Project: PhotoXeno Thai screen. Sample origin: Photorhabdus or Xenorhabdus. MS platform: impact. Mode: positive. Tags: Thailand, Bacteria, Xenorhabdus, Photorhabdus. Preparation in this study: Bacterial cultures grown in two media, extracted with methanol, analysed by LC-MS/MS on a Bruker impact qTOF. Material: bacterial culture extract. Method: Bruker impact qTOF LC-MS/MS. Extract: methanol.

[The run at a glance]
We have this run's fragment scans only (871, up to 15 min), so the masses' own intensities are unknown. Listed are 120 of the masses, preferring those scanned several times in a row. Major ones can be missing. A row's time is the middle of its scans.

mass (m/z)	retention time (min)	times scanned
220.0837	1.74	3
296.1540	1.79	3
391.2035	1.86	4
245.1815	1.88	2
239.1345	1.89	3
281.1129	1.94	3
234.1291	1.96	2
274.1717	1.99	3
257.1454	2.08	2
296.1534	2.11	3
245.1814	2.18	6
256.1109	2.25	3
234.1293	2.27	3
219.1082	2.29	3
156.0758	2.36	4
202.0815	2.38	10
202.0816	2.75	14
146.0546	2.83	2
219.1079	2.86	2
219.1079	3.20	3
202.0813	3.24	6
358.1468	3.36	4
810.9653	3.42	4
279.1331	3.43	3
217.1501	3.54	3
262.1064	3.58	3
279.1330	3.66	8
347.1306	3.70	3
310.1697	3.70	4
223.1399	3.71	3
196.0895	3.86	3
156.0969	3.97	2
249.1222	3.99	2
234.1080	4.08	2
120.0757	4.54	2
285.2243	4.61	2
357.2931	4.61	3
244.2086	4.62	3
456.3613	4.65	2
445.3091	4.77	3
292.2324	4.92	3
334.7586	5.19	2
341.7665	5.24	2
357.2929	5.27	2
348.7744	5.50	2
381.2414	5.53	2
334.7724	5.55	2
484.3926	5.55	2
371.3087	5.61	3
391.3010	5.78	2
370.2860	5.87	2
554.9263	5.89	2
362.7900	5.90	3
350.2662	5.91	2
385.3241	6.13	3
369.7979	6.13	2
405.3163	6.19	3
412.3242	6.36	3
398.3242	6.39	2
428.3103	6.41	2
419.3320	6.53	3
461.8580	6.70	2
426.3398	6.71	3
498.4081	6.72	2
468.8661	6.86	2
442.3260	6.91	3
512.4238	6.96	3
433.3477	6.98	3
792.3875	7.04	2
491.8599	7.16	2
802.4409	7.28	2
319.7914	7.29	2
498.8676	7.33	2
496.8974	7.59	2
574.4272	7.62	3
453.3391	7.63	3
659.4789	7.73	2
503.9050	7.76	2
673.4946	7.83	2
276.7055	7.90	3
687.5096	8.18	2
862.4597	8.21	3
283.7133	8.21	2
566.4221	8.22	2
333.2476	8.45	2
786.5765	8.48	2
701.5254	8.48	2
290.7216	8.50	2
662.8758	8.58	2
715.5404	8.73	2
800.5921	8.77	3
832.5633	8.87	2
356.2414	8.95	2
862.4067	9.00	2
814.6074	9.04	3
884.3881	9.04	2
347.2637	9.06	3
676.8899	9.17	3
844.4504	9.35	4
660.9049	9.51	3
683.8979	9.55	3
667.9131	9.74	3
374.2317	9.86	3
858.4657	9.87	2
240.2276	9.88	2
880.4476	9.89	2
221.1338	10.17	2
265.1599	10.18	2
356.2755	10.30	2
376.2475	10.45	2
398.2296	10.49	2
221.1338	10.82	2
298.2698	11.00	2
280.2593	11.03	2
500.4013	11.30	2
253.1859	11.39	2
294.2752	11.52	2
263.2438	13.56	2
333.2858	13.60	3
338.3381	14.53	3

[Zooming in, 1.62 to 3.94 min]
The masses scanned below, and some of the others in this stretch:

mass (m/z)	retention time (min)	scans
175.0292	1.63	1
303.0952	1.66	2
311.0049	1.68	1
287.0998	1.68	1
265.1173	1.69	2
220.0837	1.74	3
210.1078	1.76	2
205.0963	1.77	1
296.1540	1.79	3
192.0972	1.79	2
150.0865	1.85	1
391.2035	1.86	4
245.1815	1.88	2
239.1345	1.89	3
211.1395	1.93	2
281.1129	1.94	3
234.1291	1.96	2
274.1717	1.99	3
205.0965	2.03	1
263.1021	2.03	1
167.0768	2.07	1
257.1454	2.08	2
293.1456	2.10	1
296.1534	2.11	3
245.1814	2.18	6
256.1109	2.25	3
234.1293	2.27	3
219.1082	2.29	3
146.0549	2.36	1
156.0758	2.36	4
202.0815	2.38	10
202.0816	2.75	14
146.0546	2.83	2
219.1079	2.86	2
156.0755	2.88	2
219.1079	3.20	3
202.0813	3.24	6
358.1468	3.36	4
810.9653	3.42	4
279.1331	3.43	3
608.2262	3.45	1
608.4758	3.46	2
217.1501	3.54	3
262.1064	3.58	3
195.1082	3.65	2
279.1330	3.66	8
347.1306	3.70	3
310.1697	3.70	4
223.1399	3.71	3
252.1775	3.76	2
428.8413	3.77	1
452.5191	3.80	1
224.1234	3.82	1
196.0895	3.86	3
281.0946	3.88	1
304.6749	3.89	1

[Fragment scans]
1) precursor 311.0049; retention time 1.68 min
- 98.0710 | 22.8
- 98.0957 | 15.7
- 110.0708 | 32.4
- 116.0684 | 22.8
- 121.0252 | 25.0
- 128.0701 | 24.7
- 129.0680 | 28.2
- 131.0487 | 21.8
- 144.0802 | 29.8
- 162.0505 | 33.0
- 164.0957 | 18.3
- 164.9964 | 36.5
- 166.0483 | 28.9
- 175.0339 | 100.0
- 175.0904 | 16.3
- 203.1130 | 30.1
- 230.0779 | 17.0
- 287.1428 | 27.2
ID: Fragments with one fitting formula: 98.0957 C6H12N+. Formula: undetermined. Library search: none.

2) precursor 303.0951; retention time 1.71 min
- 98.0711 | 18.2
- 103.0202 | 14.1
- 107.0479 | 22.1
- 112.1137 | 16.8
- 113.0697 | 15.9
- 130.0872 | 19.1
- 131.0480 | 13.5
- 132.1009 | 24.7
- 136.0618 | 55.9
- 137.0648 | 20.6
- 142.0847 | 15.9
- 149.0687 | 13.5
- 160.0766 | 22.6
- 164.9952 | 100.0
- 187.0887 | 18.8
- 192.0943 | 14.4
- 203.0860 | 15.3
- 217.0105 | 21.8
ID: Fragments with one fitting formula: 130.0872 C6H12NO2+. Formula: undetermined. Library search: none.

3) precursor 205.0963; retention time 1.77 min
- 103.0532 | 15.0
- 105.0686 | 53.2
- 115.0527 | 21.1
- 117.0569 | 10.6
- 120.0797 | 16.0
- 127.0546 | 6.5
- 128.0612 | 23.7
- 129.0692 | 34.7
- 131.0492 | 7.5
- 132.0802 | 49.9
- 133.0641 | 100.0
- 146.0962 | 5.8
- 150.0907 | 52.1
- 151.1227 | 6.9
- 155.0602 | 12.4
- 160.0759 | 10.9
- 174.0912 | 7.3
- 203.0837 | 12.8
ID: Ion C11H13N2O2+, likely [M+H]+ of C11H12N2O2; structure open.
Assigned peaks:
- 160.0759: C10H10NO+ (CH3NO lost)
- 155.0602: C10H7N2+
- 150.0907: C9H12NO+ (C2HNO lost)
- 146.0962: C10H12N+ (CHNO2 lost)
- 133.0641: C9H9O+ (C2H4N2O lost)
- 132.0802: C9H10N+ (C2H3NO2 lost)
- 131.0492: C9H7O+ (C2H6N2O lost)
- 129.0692: C10H9+ (CH4N2O2 lost)
- 127.0546: C10H7+ (CH6N2O2 lost)
- 120.0797: C8H10N+ (C3H3NO2 lost)
- 115.0527: C9H7+ (C2H6N2O2 lost)
- 105.0686: C8H9+
- 103.0532: C8H7+

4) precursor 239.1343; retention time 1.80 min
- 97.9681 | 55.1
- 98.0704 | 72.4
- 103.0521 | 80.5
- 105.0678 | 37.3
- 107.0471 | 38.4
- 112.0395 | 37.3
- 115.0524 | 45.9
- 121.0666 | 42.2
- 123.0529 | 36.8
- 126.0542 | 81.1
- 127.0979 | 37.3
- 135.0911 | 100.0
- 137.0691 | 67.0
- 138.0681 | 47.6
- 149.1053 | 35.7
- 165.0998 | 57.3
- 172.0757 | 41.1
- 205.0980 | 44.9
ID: Formula: undetermined. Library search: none.

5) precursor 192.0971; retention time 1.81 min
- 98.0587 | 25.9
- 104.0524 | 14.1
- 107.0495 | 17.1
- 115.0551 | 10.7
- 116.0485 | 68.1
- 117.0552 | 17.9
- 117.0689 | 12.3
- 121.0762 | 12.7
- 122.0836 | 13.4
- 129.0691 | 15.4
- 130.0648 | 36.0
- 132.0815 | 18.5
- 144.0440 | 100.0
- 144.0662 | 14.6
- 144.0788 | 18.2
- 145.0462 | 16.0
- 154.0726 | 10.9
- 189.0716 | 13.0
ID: The ion is C9H15NNaO2+. Another ion of the same compound would help confirm this.

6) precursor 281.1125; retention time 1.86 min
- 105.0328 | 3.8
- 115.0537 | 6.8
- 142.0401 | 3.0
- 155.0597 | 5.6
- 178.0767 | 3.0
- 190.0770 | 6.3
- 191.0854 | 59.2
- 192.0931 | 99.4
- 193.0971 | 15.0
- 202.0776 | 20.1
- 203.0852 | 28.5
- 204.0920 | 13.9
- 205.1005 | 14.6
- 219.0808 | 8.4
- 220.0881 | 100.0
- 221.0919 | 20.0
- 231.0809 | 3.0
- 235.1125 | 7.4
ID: Ion formula probably C13H17N2O5+. This scan alone may not settle the call. Some main peaks are unassigned, so the spectrum may be mixed.

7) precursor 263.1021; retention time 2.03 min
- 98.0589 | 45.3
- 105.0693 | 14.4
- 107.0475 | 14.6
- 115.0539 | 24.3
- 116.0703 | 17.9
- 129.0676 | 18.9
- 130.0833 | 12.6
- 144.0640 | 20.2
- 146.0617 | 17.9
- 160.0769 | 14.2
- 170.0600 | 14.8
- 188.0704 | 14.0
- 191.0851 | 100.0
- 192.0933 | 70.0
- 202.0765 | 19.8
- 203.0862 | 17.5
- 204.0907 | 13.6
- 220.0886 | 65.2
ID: Mass differences fit C2H5NO2 to 188.0704. Fragments with one fitting formula: 116.0703 C5H10NO2+. Formula: undetermined. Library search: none.

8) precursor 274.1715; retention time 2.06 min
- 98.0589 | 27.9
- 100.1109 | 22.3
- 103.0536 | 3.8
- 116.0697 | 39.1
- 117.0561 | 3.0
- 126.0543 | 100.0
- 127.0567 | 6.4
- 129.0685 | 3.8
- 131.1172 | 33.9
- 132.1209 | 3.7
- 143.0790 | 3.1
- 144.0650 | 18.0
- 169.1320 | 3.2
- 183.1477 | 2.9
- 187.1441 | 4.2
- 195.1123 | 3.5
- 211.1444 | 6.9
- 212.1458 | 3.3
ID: Fragments with one fitting formula: 100.1109 C6H14N+. Formula: undetermined. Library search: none.

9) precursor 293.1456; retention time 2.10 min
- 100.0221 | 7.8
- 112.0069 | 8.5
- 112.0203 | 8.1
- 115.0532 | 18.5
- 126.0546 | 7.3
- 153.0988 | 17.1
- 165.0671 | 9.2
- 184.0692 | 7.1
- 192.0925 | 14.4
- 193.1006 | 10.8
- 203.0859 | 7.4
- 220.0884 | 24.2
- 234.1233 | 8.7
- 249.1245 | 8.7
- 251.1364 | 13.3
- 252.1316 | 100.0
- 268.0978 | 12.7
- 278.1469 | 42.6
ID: Mass differences fit C2H2O to 251.1364. Formula: undetermined. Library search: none.

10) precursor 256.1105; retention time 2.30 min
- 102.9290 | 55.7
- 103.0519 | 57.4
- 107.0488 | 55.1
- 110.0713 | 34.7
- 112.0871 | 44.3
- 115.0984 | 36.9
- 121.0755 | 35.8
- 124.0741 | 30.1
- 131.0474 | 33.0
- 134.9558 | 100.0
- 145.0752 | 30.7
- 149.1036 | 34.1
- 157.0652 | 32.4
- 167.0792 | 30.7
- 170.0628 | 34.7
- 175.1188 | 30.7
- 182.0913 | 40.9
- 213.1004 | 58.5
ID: Formula: undetermined. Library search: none.

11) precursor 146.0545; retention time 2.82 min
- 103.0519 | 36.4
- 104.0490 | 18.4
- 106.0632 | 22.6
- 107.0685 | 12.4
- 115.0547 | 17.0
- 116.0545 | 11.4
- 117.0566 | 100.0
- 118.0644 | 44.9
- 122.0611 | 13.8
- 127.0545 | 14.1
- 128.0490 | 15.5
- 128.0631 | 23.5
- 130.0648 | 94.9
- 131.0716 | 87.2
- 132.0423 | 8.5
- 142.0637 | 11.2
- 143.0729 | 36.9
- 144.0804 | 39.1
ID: Fragments with one fitting formula: 107.0685 C4H11O3+. Formula: undetermined. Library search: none.

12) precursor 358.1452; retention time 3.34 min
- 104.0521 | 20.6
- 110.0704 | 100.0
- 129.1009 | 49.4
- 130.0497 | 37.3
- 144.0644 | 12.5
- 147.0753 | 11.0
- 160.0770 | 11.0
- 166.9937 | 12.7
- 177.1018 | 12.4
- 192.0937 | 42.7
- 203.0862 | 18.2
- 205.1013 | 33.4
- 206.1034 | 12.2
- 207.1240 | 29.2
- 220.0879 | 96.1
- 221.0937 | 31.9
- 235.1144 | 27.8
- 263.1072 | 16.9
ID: Formula: undetermined. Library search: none.

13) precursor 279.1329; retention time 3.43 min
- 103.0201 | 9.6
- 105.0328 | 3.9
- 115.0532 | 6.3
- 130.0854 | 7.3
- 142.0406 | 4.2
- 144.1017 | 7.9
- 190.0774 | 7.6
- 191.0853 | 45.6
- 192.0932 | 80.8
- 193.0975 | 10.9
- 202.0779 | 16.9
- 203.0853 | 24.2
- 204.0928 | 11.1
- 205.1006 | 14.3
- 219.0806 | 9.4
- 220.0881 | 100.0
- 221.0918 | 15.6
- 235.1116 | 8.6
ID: Ranked ion formulas (unconfirmed): C19H19O2+, score 0.15. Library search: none.

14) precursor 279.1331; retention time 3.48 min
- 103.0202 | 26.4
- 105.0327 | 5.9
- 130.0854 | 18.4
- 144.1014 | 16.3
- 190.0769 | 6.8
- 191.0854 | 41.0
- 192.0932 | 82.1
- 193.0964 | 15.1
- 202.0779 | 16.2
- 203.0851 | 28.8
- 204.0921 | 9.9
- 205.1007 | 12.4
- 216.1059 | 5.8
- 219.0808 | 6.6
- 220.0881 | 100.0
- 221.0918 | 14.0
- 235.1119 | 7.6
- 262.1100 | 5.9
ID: Ranked ion formulas (unconfirmed): C11H23N2O4S+, score 0.29. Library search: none.

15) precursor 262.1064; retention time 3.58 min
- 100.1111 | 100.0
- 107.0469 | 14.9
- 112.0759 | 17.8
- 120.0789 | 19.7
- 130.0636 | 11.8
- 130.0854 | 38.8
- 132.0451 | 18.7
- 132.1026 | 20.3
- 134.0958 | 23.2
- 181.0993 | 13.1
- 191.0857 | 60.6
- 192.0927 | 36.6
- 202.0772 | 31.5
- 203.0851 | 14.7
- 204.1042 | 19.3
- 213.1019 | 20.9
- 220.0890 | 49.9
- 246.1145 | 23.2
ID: Mass differences fit C5H8O4 to 130.0636. Fragments with one fitting formula: 100.1111 C6H14N+. Formula: undetermined. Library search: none.

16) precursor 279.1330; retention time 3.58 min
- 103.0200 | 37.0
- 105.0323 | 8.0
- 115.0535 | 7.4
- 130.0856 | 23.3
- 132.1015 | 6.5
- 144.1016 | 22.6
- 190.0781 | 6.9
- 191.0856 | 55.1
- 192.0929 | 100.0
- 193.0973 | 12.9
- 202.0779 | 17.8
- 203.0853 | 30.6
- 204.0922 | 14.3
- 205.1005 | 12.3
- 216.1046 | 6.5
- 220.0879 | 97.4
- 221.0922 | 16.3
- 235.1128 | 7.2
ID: Ranked ion formulas (unconfirmed): C11H23N2O4S+, score 0.16. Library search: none.

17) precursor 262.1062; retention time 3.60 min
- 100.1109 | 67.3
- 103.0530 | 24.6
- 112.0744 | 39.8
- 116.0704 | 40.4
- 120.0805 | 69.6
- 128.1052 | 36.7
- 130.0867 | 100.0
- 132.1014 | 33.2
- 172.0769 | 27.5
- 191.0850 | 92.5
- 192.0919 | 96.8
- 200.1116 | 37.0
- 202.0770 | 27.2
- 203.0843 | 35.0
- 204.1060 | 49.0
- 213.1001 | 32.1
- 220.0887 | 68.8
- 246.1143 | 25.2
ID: Fragments with one fitting formula: 120.0805 C8H10N+, 116.0704 C5H10NO2+, 100.1109 C6H14N+. Formula: undetermined. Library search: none.

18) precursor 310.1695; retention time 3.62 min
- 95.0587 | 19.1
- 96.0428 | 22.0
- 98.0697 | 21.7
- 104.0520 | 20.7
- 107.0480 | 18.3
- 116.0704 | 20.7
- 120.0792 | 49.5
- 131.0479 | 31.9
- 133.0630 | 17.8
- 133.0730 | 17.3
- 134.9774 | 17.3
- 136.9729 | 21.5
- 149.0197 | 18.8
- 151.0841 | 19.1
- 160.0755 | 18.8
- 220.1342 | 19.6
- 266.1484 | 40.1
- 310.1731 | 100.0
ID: Ion formula probably C13H25N3NaO4+. Another ion of the same compound would help confirm this.
Assigned peaks:
- 310.1731: C13H25N3NaO4+ precursor
- 220.1342: C13H18NO2+
- 160.0755: C10H10NO+
- 149.0197: C6H6NaO3+
- 133.0730: C6H10N2Na+
- 131.0479: C9H7O+
- 116.0704: C5H10NO2+

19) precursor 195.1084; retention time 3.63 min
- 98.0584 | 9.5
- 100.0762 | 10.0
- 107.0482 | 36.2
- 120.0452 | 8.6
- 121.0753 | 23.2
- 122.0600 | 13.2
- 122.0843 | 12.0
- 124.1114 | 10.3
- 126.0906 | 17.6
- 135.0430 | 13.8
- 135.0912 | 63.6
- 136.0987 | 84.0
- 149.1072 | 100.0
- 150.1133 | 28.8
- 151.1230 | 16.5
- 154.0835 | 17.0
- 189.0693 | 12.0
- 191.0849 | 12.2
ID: Formula: undetermined. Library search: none.

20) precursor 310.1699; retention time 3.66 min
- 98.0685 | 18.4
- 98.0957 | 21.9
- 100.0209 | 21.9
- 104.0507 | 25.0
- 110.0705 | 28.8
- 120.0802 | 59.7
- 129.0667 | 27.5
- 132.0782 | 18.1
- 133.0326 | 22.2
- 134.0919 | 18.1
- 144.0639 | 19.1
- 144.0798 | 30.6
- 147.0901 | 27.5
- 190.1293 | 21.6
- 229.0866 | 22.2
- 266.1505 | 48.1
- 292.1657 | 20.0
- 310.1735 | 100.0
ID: Fragments with one fitting formula: 98.0957 C6H12N+. Formula: undetermined. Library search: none.

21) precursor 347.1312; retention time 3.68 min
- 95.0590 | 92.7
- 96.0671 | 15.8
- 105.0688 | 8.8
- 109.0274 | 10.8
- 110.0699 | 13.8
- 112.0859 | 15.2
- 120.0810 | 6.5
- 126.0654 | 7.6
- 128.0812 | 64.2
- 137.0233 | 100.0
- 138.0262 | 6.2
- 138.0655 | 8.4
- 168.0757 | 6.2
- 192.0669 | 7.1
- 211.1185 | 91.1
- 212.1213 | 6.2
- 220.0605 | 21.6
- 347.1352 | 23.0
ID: Ion C16H19N4O5+, likely [M+H]+ of C16H18N4O5; structure open. Likely class: Carboxylic acids and derivatives.
Assigned peaks:
- 347.1352: C16H19N4O5+ precursor
- 220.0605: C11H10NO4+
- 211.1185: C9H15N4O2+
- 168.0757: C7H10N3O2+
- 138.0655: C6H8N3O+
- 137.0233: C7H5O3+
- 128.0812: C5H10N3O+
- 126.0654: C5H8N3O+
- 120.0810: C8H10N+
- 112.0859: C5H10N3+
- 110.0699: C5H8N3+
- 109.0274: C6H5O2+
- 105.0688: C8H9+
- 95.0590: C5H7N2+

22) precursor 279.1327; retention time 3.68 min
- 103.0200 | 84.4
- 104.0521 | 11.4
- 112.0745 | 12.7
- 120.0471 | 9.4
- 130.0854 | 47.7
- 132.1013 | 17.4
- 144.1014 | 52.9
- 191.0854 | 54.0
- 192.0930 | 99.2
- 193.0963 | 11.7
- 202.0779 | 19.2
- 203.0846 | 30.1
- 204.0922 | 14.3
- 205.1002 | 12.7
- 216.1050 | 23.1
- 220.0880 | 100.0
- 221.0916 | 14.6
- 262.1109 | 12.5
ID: Formula: undetermined. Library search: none.

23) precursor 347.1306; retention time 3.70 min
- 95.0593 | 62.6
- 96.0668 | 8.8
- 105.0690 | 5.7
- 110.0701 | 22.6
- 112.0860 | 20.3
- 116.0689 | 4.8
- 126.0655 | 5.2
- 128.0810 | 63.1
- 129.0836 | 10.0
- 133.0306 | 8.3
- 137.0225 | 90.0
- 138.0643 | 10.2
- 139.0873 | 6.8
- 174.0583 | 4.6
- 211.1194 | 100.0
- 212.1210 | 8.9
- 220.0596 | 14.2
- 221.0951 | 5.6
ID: Ion C16H19N4O5+, likely [M+H]+ of C16H18N4O5; structure open. Likely class: Carboxylic acids and derivatives.
Assigned peaks:
- 220.0596: C11H10NO4+
- 139.0873: C7H11N2O+
- 138.0643: C6H8N3O+
- 137.0225: C7H5O3+
- 128.0810: C5H10N3O+
- 126.0655: C5H8N3O+
- 116.0689: C5H10NO2+
- 112.0860: C5H10N3+
- 110.0701: C5H8N3+
- 105.0690: C8H9+
- 95.0593: C5H7N2+

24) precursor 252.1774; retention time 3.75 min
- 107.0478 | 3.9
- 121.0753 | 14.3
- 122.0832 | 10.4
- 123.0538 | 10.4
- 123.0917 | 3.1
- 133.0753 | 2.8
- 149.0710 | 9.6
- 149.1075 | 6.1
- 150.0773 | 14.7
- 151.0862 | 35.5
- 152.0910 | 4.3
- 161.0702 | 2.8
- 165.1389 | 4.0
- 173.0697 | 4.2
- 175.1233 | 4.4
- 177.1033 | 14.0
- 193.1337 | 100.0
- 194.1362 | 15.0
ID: Formula: undetermined. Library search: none.

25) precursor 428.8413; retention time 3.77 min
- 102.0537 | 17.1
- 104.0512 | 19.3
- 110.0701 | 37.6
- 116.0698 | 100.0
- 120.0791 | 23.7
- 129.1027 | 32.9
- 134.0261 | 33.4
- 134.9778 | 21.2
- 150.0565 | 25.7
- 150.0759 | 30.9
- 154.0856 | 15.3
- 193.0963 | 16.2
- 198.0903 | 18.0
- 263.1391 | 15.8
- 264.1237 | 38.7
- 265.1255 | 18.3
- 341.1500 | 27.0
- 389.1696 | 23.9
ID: Fragments with one fitting formula: 116.0698 C5H10NO2+, 102.0537 C4H8NO2+. Formula: undetermined. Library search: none.

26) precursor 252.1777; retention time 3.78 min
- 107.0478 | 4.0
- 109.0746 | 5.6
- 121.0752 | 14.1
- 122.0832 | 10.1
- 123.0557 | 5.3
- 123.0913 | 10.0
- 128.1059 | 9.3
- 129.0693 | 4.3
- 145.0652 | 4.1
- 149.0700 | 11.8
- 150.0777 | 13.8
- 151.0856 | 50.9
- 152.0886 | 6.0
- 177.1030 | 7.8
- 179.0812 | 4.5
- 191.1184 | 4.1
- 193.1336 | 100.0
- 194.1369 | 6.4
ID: Ion formula probably C12H22N5O+. This scan alone may not settle the call.
Structure candidates for C12H21N5O [M+H]+, most likely first:
- CC(C)C1C(=O)C(CCCNC(=N)N)=NC=C1N (13%)
- CCC(C)c1ncc(CCCNC(=N)N)[nH]c1=O (in silico) (5%)
- Arglecin, CC(C)Cc1ncc(CCCNC(=N)N)[nH]c1=O (4%)
- other (78%)
Assigned peaks:
- 193.1336: C11H17N2O+ (CH5N3 lost)
- 191.1184: C11H15N2O+ (CH7N3 lost)
- 177.1030: C10H13N2O+ (C2H9N3 lost)
- 151.0856: C8H11N2O+
- 149.0700: C8H9N2O+
- 128.1059: C7H14NO+
- 123.0913: C7H11N2+
- 123.0557: C6H7N2O+
- 121.0752: C7H9N2+
- 109.0746: C6H9N2+
- 107.0478: C7H7O+

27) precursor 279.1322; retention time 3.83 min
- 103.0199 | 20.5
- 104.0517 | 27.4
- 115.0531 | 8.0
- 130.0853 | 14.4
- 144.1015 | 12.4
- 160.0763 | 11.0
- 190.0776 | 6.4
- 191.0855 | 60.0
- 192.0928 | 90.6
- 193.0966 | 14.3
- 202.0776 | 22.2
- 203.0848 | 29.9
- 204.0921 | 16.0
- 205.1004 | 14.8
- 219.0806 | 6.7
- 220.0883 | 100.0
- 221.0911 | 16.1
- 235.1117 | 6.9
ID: Ranked ion formulas (unconfirmed): C11H23N2O4S+, score 0.21. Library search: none.

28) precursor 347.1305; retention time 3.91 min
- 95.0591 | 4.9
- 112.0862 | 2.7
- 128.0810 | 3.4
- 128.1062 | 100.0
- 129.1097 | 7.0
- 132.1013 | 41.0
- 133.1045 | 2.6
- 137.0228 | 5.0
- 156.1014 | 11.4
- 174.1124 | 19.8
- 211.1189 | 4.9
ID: Ion formula probably C16H19N4O5+. This scan alone may not settle the call.
Structure candidates for C16H18N4O5 [M+H]+, most likely first:
- CC1OC(c2cccc(O)c2O)=NC1C(=O)N(O)CCc1c[nH]cn1 (16%)
- OPV, CC1ON(CCc2cnc[nH]2)C(=O)C1NC(=O)c1cccc(O)c1O (12%)
- other (72%)
Assigned peaks:
- 211.1189: C9H15N4O2+
- 156.1014: C8H14NO2+
- 137.0228: C7H5O3+
- 132.1013: C6H14NO2+
- 128.1062: C7H14NO+
- 95.0591: C5H7N2+

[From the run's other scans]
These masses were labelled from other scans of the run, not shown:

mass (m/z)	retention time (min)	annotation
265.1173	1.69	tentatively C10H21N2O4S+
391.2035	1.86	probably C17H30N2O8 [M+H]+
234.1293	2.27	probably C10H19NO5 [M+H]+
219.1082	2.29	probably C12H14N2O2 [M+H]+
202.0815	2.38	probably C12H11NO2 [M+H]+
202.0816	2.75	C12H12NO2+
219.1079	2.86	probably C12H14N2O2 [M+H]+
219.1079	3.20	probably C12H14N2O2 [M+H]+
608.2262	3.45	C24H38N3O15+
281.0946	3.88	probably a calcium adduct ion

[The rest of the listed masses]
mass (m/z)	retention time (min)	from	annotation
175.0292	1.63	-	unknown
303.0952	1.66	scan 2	unknown
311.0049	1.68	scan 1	unknown
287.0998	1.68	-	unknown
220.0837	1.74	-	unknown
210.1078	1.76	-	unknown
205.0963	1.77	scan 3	probably C11H12N2O2 [M+H]+
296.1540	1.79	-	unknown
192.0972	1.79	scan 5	probably C9H15NNaO2+
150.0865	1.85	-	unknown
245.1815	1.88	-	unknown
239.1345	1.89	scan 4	unknown
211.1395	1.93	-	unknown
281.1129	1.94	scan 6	tentatively C13H17N2O5+ (the spectrum may be mixed)
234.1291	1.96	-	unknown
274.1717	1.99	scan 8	unknown
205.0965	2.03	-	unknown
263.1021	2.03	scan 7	unknown
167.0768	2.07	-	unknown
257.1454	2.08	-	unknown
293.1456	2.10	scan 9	unknown
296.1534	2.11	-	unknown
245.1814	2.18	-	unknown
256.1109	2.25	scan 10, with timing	probably [M+Na]+ of the molecule that gives 234.1293 (C10H19NO5)
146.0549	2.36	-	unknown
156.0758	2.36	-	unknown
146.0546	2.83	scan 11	unknown
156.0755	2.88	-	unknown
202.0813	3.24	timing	probably [M+H-NH3]+ of the molecule that gives 219.1079 (C12H14N2O2)
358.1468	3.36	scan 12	unknown
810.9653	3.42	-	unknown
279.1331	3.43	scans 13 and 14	unknown
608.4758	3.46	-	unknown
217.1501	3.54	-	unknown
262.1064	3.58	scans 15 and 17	unknown
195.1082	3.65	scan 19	unknown
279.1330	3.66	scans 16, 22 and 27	unknown
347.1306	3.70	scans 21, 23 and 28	probably C16H18N4O5 [M+H]+
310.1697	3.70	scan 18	tentatively C13H25N3NaO4+
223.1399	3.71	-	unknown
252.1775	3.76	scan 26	tentatively C12H22N5O+
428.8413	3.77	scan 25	unknown
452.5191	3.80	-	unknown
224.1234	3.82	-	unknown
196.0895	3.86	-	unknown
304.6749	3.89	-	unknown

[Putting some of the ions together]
- At 2.27 min, 2 masses probably come from one molecule, C10H19NO5: 234.1293 [M+H]+ and 256.1109 [M+Na]+.
- At 3.20 min, 2 masses probably come from one molecule, C12H14N2O2: 219.1079 [M+H]+ and 202.0813 [M+H-NH3]+.